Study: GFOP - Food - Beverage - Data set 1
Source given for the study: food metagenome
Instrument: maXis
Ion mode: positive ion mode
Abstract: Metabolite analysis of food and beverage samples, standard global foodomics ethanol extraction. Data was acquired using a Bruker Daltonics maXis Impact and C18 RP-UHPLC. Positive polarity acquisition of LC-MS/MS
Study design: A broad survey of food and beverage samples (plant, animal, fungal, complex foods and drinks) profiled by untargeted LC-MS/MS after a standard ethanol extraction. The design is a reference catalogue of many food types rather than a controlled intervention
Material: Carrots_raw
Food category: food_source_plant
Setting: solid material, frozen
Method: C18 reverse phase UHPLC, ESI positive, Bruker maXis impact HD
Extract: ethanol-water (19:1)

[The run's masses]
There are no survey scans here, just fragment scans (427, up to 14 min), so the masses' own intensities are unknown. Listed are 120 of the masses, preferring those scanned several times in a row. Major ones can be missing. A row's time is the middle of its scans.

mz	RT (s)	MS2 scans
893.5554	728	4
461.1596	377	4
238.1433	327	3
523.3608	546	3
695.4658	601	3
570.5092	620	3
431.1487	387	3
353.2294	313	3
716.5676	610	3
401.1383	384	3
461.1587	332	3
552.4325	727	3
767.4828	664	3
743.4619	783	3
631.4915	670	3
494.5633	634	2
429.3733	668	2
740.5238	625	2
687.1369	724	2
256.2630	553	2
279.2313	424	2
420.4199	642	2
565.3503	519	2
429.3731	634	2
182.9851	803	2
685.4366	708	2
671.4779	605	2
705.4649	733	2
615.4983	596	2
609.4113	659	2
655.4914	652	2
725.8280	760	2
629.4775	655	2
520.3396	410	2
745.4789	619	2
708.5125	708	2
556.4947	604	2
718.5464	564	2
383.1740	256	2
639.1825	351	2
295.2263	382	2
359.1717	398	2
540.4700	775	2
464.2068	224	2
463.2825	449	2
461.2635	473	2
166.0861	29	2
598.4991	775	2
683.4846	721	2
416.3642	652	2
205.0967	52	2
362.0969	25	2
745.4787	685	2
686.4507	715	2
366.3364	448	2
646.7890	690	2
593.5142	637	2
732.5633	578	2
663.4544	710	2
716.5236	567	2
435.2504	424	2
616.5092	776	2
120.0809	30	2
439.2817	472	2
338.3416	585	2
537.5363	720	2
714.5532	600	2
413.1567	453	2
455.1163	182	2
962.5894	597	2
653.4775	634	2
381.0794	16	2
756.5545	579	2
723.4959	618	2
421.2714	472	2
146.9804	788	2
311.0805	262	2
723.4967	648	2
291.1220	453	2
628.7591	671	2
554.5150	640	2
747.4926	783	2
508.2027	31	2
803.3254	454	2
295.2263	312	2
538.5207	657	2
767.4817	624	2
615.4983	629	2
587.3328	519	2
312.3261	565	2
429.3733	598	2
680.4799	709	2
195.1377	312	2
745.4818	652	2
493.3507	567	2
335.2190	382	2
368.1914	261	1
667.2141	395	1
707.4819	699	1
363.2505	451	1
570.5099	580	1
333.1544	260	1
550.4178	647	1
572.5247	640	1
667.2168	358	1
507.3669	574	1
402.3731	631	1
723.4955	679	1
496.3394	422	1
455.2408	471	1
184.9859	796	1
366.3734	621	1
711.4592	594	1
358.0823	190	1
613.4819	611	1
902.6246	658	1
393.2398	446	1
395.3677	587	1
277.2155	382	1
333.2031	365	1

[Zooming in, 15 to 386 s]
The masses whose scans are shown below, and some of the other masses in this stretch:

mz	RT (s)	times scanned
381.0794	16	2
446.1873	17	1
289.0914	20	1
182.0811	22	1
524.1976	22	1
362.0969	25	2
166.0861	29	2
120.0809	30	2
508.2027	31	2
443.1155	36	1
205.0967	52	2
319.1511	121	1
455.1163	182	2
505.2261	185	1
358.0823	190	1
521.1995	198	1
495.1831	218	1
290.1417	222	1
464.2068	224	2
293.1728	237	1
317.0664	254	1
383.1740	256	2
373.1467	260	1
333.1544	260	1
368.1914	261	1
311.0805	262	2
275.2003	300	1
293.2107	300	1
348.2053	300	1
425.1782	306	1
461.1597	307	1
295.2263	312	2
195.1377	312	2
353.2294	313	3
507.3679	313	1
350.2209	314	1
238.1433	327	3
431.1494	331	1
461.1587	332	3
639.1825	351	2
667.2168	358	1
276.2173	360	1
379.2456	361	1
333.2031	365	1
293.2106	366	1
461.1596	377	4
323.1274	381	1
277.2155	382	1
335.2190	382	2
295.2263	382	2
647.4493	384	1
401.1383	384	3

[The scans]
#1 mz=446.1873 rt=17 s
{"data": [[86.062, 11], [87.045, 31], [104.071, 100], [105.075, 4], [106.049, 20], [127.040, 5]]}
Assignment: By mass alone: 106.049 C3H8NO3+, 104.071 C4H10NO2+. Formula: undetermined. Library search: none.

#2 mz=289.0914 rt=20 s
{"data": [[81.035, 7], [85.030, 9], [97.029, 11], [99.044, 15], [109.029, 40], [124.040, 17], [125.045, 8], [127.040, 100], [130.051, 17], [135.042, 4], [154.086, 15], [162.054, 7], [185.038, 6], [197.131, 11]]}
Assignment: Ion formula C12H17O8+; adduct and structure open. A better scan would help confirm this. Estimated probability 0.94.
Annotated peaks:
97.029: C5H5O2+ loss of C7H12O6
99.044: C5H7O2+ loss of C7H10O6
109.029: C6H5O2+ loss of C6H12O6
127.040: C6H7O3+ loss of C6H10O5

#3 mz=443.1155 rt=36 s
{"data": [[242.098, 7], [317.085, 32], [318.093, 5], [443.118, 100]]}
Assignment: Ion C17H24NaO12+, likely [M+Na]+ of C17H24O12; structure open. Estimated probability 0.72.
Annotated peaks:
317.085: C11H18NaO9+ loss of C6H6O3
443.118: precursor
Possible structures for C17H24O12 [M+Na]+ (probability):
Cc1occc(=O)c1OC1OC(COC2OCC(O)C(O)C2O)C(O)C(O)C1O 22%
Cc1occc(=O)c1OC1OC(COC2OCC(O)(CO)C2O)C(O)C(O)C1O 12%
Cc1occc(=O)c1OC1OC(CO)C(O)C(O)C1OC1OCC(O)(CO)C1O 5%
OCC1(O)COC(OCC2OC(Oc3ccc(O)c(O)c3)C(O)C(O)C2O)C1O (in silico) 3%
not listed 58%

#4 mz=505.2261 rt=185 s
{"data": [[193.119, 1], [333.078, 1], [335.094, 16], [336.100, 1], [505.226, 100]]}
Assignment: Ion formula C21H38NaO12+; adduct and structure open. Estimated probability 0.96.
Annotated peaks:
335.094: C11H20NaO10+ loss of C10H18O2
505.226: precursor

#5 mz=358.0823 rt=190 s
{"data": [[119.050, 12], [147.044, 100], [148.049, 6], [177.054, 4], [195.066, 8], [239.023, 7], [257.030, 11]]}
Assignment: C15H15F3N3O2S+ fits the precursor's mass; [M+H]+ of C15H14F3N3O2S. Structure not assigned.
Annotated peaks:
147.044: C9H7O2+
257.030: C14H8FNOS+•

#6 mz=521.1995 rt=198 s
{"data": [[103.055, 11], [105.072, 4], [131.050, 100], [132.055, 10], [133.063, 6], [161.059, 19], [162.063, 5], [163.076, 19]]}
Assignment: Tentative composition C26H33O11+. A better scan would help confirm this. Estimated probability 0.77.
Annotated peaks:
103.055: C8H7+
131.050: C9H7O+
163.076: C10H11O2+
Possible structures for C26H32O11 [M+H]+ (probability):
Dehydrodiconiferyl alcohol 4-O-beta-D-glucopyranoside, COc1cc(C2Oc3c(OC)cc(C=CCO)cc3C2CO)ccc1OC1OC(CO)C(O)C(O)C1O 13%
not listed 87%

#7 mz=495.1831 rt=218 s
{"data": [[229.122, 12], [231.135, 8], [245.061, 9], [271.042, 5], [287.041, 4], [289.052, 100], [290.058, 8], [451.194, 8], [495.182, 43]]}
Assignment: Ion formula C22H32NaO11+; adduct and structure open. A better scan would help confirm this.

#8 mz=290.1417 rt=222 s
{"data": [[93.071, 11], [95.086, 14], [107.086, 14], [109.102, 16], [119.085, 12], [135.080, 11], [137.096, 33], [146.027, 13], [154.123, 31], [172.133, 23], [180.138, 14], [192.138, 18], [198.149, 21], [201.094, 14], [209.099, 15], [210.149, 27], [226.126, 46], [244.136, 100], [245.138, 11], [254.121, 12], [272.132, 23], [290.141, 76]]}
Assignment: Ion C13H24NO4S+, likely [M+H]+ of C13H23NO4S; structure open. Estimated probability 0.82. Class: Carboxylic acids and derivatives.
Annotated peaks:
93.071: C7H9+ loss of C6H15NO4S
95.086: C7H11+ loss of C6H13NO4S
107.086: C8H11+ loss of C5H13NO4S
109.102: C8H13+ loss of C5H11NO4S
119.085: C9H11+
135.080: C9H11O+
137.096: C9H13O+ loss of C4H11NO3S
146.027: C5H8NO2S+ loss of C8H16O2
154.123: C9H16NO+ loss of C4H8O3S
172.133: C9H18NO2+ loss of C4H6O2S
192.138: C12H18NO+
198.149: C11H20NO2+ loss of C2H4O2S
201.094: C10H17O2S+ loss of C3H7NO2
209.099: C12H17OS+
210.149: C12H20NO2+ loss of CH4O2S
226.126: C12H20NOS+ loss of CH2O2 + H2O
244.136: C12H22NO2S+ loss of CH2O2
254.121: C13H20NO2S+ loss of 2 H2O
272.132: C13H22NO3S+ loss of H2O
290.141: precursor
Possible structures for C13H23NO4S [M+H]+ (probability):
O=C(O)CCCCCCCC1NC(C(=O)O)CCS1 (in silico) 14%
O=C(O)CCCCCC=CCNC(CCS)C(=O)O (in silico) 10%
not listed 76%

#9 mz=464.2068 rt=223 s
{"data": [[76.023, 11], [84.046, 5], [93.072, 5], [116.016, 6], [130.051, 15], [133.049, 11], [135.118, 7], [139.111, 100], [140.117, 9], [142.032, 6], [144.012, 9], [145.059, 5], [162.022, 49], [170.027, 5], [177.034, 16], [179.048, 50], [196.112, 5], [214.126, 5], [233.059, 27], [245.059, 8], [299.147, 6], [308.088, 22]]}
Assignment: [M+H]+ of C19H33N3O8S; probably 4-hydroxynonenal glutathione, CCCCCC(O)C(CC=O)SCC(NC(=O)CCC(N)C(=O)O)C(=O)NCC(=O)O or a near isomer. Estimated probability 0.90. Class: Carboxylic acids and derivatives.
Annotated peaks:
76.023: C2H6NS+
116.016: C4H6NOS+
130.051: C5H8NO3+
135.118: C10H15+
142.032: C6H8NOS+
144.012: C5H6NO2S+
162.022: C5H8NO3S+
170.027: C7H8NO2S+
214.126: C11H20NOS+

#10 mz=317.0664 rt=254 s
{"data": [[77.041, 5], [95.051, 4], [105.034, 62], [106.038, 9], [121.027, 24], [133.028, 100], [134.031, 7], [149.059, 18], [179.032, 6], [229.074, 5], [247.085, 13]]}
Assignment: Ion formula C16H13O7+; adduct and structure open. Estimated probability 0.91. Class: Flavonoids. A better scan would help confirm this.
Annotated peaks:
105.034: C7H5O+
133.028: C8H5O2+ loss of C8H8O5

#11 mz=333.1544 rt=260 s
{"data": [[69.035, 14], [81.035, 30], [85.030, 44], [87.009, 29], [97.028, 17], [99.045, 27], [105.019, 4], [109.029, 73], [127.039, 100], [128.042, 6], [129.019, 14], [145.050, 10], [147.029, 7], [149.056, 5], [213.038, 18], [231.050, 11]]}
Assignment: Ion formula C15H25O8+; adduct and structure open. Estimated probability 0.99.
Annotated peaks:
69.035: C4H5O+
81.035: C5H5O+
97.028: C5H5O2+
99.045: C5H7O2+
105.019: C3H5O4+
109.029: C6H5O2+
127.039: C6H7O3+
129.019: C5H5O4+
145.050: C6H9O4+ loss of C9H16O4
147.029: C5H7O5+ loss of C10H18O3
231.050: C9H11O7+ loss of C6H14O

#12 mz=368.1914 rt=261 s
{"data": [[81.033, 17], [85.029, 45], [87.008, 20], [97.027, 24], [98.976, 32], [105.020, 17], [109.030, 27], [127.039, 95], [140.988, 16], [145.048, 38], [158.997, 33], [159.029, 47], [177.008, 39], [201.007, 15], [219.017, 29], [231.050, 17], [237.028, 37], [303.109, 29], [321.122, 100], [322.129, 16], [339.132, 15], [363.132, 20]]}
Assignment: Ion formula C15H30NO9+; adduct and structure open. Another ion of the same compound would help confirm this. Some main peaks are unassigned, so the spectrum may be mixed.

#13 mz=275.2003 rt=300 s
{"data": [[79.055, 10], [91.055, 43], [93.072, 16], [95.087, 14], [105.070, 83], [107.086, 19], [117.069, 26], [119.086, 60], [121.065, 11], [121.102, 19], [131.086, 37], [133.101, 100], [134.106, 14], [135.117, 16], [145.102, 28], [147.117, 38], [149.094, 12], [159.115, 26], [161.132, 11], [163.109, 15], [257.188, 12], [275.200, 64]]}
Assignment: Ion formula C18H27O2+; adduct and structure open. Estimated probability 1.00. Class: Fatty Acyls.
Annotated peaks:
79.055: C6H7+ loss of C12H20O2
91.055: C7H7+ loss of C11H20O2
95.087: C7H11+ loss of C11H16O2
105.070: C8H9+ loss of C10H18O2
107.086: C8H11+ loss of C10H16O2
117.069: C9H9+ loss of C9H18O2
119.086: C9H11+ loss of C9H16O2
121.065: C8H9O+ loss of C10H18O
121.102: C9H13+ loss of C9H14O2
131.086: C10H11+ loss of C8H16O2
133.101: C10H13+ loss of C8H14O2
135.117: C10H15+ loss of C8H12O2
145.102: C11H13+ loss of C7H14O2
147.117: C11H15+ loss of C7H12O2
161.132: C12H17+ loss of C6H10O2
275.200: precursor

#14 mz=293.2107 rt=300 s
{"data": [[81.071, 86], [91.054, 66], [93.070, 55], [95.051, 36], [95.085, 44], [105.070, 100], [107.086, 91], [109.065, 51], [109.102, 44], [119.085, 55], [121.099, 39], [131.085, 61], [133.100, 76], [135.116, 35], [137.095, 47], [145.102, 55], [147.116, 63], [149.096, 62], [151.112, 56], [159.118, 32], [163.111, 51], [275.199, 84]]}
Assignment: Ion formula C18H29O3+; adduct and structure open. Estimated probability 1.00. Class: Fatty Acyls.
Annotated peaks:
91.054: C7H7+
93.070: C7H9+
95.085: C7H11+ loss of C11H18O3
105.070: C8H9+ loss of C10H20O3
107.086: C8H11+ loss of C10H18O3
109.065: C7H9O+ loss of C11H20O2
109.102: C8H13+ loss of C10H16O3
119.085: C9H11+ loss of C9H18O3
131.085: C10H11+ loss of C8H18O3
145.102: C11H13+ loss of C7H16O3
149.096: C10H13O+ loss of C8H16O2
151.112: C10H15O+ loss of C8H14O2
159.118: C12H15+ loss of C6H14O3

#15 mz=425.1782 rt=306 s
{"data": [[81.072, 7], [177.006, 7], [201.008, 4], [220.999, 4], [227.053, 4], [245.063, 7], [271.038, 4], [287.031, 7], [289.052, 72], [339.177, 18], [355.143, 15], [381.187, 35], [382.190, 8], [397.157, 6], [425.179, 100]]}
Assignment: Ion formula C19H30NaO9+; adduct and structure open. A better scan would help confirm this.

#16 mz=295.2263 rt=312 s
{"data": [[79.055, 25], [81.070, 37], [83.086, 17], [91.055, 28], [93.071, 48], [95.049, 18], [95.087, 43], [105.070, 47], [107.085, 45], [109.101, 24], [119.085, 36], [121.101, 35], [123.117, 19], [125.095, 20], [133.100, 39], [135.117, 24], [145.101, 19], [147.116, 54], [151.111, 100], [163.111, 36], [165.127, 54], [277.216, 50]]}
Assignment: Ion formula C18H31O3+; adduct and structure open. Estimated probability 1.00.
Annotated peaks:
79.055: C6H7+
81.070: C6H9+
83.086: C6H11+
91.055: C7H7+
93.071: C7H9+
95.049: C6H7O+
95.087: C7H11+
105.070: C8H9+ loss of C10H22O3
107.085: C8H11+ loss of C10H20O3
109.101: C8H13+ loss of C10H18O3
119.085: C9H11+ loss of C9H20O3
121.101: C9H13+ loss of C9H18O3
123.117: C9H15+ loss of C9H16O3
135.117: C10H15+ loss of C8H16O3
145.101: C11H13+
147.116: C11H15+ loss of C7H16O3
151.111: C10H15O+ loss of C8H16O2
277.216: C18H29O2+ loss of H2O

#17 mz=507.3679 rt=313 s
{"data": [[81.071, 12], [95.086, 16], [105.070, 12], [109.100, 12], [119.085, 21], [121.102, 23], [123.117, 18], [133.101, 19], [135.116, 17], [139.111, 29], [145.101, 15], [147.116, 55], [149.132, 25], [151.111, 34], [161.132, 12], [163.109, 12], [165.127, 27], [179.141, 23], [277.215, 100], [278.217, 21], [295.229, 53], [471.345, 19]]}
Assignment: By mass alone: 149.132 C11H17+, 133.101 C10H13+, 123.117 C9H15+, 121.102 C9H13+, 119.085 C9H11+, 105.070 C8H9+, 95.086 C7H11+, 81.071 C6H9+. Formula: undetermined. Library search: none.

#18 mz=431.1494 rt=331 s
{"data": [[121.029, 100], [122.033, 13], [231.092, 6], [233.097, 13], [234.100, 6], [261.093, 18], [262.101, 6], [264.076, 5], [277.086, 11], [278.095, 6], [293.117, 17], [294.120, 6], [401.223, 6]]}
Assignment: Formula: undetermined. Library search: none.

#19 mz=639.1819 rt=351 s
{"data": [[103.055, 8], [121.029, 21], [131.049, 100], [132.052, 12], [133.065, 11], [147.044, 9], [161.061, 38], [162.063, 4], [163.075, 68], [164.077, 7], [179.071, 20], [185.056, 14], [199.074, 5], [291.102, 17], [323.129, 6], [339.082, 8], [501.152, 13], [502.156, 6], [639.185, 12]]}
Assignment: Ion C34H32NaO11+, likely [M+Na]+ of C34H32O11; structure open. Estimated probability 0.97. Class: Furanoid lignans.
Annotated peaks:
103.055: C8H7+
121.029: C7H5O2+
131.049: C9H7O+
133.065: C9H9O+
147.044: C9H7O2+
161.061: C10H9O2+
163.075: C10H11O2+
179.071: C10H11O3+
199.074: C11H12NaO2+
291.102: C19H15O3+
323.129: C20H19O4+
501.152: C27H26NaO8+ loss of C7H6O3
639.185: precursor
Possible structures for C34H32O11 [M+Na]+ (probability):
COc1cc(C(O)C(COC(=O)c2ccc(O)cc2)Oc2ccc(C=CCOC(=O)c3ccc(O)cc3)cc2OC)ccc1O (in silico) 16%
COc1ccc(C(O)C(COC(=O)c2ccc(O)cc2)Oc2ccc(C=CCOC(=O)c3ccc(O)cc3)cc2OC)cc1O (in silico) 8%
not listed 76%

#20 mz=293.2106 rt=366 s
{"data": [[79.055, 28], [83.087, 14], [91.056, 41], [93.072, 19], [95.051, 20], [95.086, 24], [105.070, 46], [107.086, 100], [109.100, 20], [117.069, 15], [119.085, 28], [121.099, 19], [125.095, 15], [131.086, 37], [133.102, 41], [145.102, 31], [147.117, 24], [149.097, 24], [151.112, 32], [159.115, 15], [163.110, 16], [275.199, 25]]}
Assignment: Ion formula C18H29O3+; adduct and structure open. Estimated probability 1.00.
Annotated peaks:
79.055: C6H7+
83.087: C6H11+
95.086: C7H11+ loss of C11H18O3
105.070: C8H9+ loss of C10H20O3
107.086: C8H11+ loss of C10H18O3
119.085: C9H11+ loss of C9H18O3
125.095: C8H13O+ loss of C10H16O2
131.086: C10H11+ loss of C8H18O3
133.102: C10H13+ loss of C8H16O3
145.102: C11H13+ loss of C7H16O3
147.117: C11H15+ loss of C7H14O3
149.097: C10H13O+ loss of C8H16O2
151.112: C10H15O+ loss of C8H14O2

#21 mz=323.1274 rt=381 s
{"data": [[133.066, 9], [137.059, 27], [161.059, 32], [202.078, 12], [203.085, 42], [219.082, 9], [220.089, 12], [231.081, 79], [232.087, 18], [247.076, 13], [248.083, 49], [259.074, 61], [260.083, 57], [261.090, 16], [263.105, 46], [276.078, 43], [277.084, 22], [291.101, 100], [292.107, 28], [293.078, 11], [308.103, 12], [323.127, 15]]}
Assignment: Ion formula C20H19O4+; adduct and structure open. Estimated probability 1.00.
Annotated peaks:
161.059: C10H9O2+ loss of C10H10O2
202.078: C16H10+•
203.085: C16H11+ loss of C4H8O4
220.089: C16H12O+•
231.081: C17H11O+ loss of C3H8O3
247.076: C17H11O2+ loss of C3H8O2
248.083: C17H12O2+•
260.083: C18H12O2+•
276.078: C18H12O3+•
291.101: C19H15O3+ loss of CH4O
323.127: precursor

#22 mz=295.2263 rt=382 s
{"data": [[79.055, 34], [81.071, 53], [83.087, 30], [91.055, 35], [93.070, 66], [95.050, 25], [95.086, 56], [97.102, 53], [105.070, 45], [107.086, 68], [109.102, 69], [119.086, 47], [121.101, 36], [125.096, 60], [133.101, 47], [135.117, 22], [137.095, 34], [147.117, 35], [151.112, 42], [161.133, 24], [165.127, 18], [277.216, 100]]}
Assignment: Ion formula C18H31O3+; adduct and structure open. Estimated probability 1.00.
Annotated peaks:
79.055: C6H7+
81.071: C6H9+
91.055: C7H7+
93.070: C7H9+
95.050: C6H7O+
95.086: C7H11+
97.102: C7H13+ loss of C11H18O3
105.070: C8H9+ loss of C10H22O3
107.086: C8H11+ loss of C10H20O3
109.102: C8H13+ loss of C10H18O3
119.086: C9H11+ loss of C9H20O3
121.101: C9H13+ loss of C9H18O3
125.096: C8H13O+ loss of C10H18O2
133.101: C10H13+ loss of C8H18O3
135.117: C10H15+ loss of C8H16O3
147.117: C11H15+ loss of C7H16O3
151.112: C10H15O+ loss of C8H16O2
161.133: C12H17+ loss of C6H14O3
165.127: C11H17O+ loss of C7H14O2
277.216: C18H29O2+ loss of H2O

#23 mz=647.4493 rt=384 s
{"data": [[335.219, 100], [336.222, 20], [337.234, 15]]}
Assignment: Ion formula C36H64NaO8+; adduct and structure open. Estimated probability 0.98.
Annotated peaks:
335.219: C18H32NaO4+

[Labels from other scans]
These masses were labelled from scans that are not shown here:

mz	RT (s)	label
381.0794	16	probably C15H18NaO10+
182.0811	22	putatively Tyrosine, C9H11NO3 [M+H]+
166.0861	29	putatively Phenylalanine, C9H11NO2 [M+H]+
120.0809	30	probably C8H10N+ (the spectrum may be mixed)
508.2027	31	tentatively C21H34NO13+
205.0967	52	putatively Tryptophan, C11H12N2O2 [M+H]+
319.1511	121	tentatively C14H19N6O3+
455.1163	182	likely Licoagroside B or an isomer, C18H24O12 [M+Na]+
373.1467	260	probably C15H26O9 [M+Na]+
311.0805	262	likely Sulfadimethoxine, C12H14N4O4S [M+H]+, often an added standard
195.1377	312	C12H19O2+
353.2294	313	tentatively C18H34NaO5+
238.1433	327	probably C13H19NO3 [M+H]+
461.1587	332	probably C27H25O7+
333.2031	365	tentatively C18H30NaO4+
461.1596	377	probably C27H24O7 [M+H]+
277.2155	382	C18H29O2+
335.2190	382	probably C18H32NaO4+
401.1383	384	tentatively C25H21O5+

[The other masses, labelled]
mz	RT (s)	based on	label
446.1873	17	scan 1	not assigned
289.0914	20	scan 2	probably C12H17O8+
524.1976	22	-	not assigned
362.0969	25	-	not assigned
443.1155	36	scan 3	probably C17H24O12 [M+Na]+
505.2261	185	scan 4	C21H38NaO12+
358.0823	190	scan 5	probably C15H14F3N3O2S [M+H]+
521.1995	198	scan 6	tentatively C26H33O11+
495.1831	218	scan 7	probably C22H32NaO11+
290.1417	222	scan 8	probably C13H23NO4S [M+H]+
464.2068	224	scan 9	likely 4-hydroxynonenal glutathione or an isomer, C19H33N3O8S [M+H]+
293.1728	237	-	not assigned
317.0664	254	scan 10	probably C16H13O7+
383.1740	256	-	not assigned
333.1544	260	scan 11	C15H25O8+
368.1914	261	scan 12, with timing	probably [M+NH4]+ of the molecule that gives 373.1467 (C15H26O9)
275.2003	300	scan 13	C18H27O2+
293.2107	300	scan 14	C18H29O3+
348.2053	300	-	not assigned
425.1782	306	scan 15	probably C19H30NaO9+
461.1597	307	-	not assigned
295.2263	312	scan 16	C18H31O3+
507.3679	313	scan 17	not assigned
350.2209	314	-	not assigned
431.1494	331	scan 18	not assigned
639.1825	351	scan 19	probably C34H32O11 [M+Na]+
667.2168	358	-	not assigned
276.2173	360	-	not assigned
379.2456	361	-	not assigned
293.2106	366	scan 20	C18H29O3+
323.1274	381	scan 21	C20H19O4+
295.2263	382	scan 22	C18H31O3+
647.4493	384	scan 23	C36H64NaO8+

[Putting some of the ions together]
- At 260 s, 2 masses probably come from one molecule, C15H26O9: 373.1467 [M+Na]+ and 368.1914 [M+NH4]+.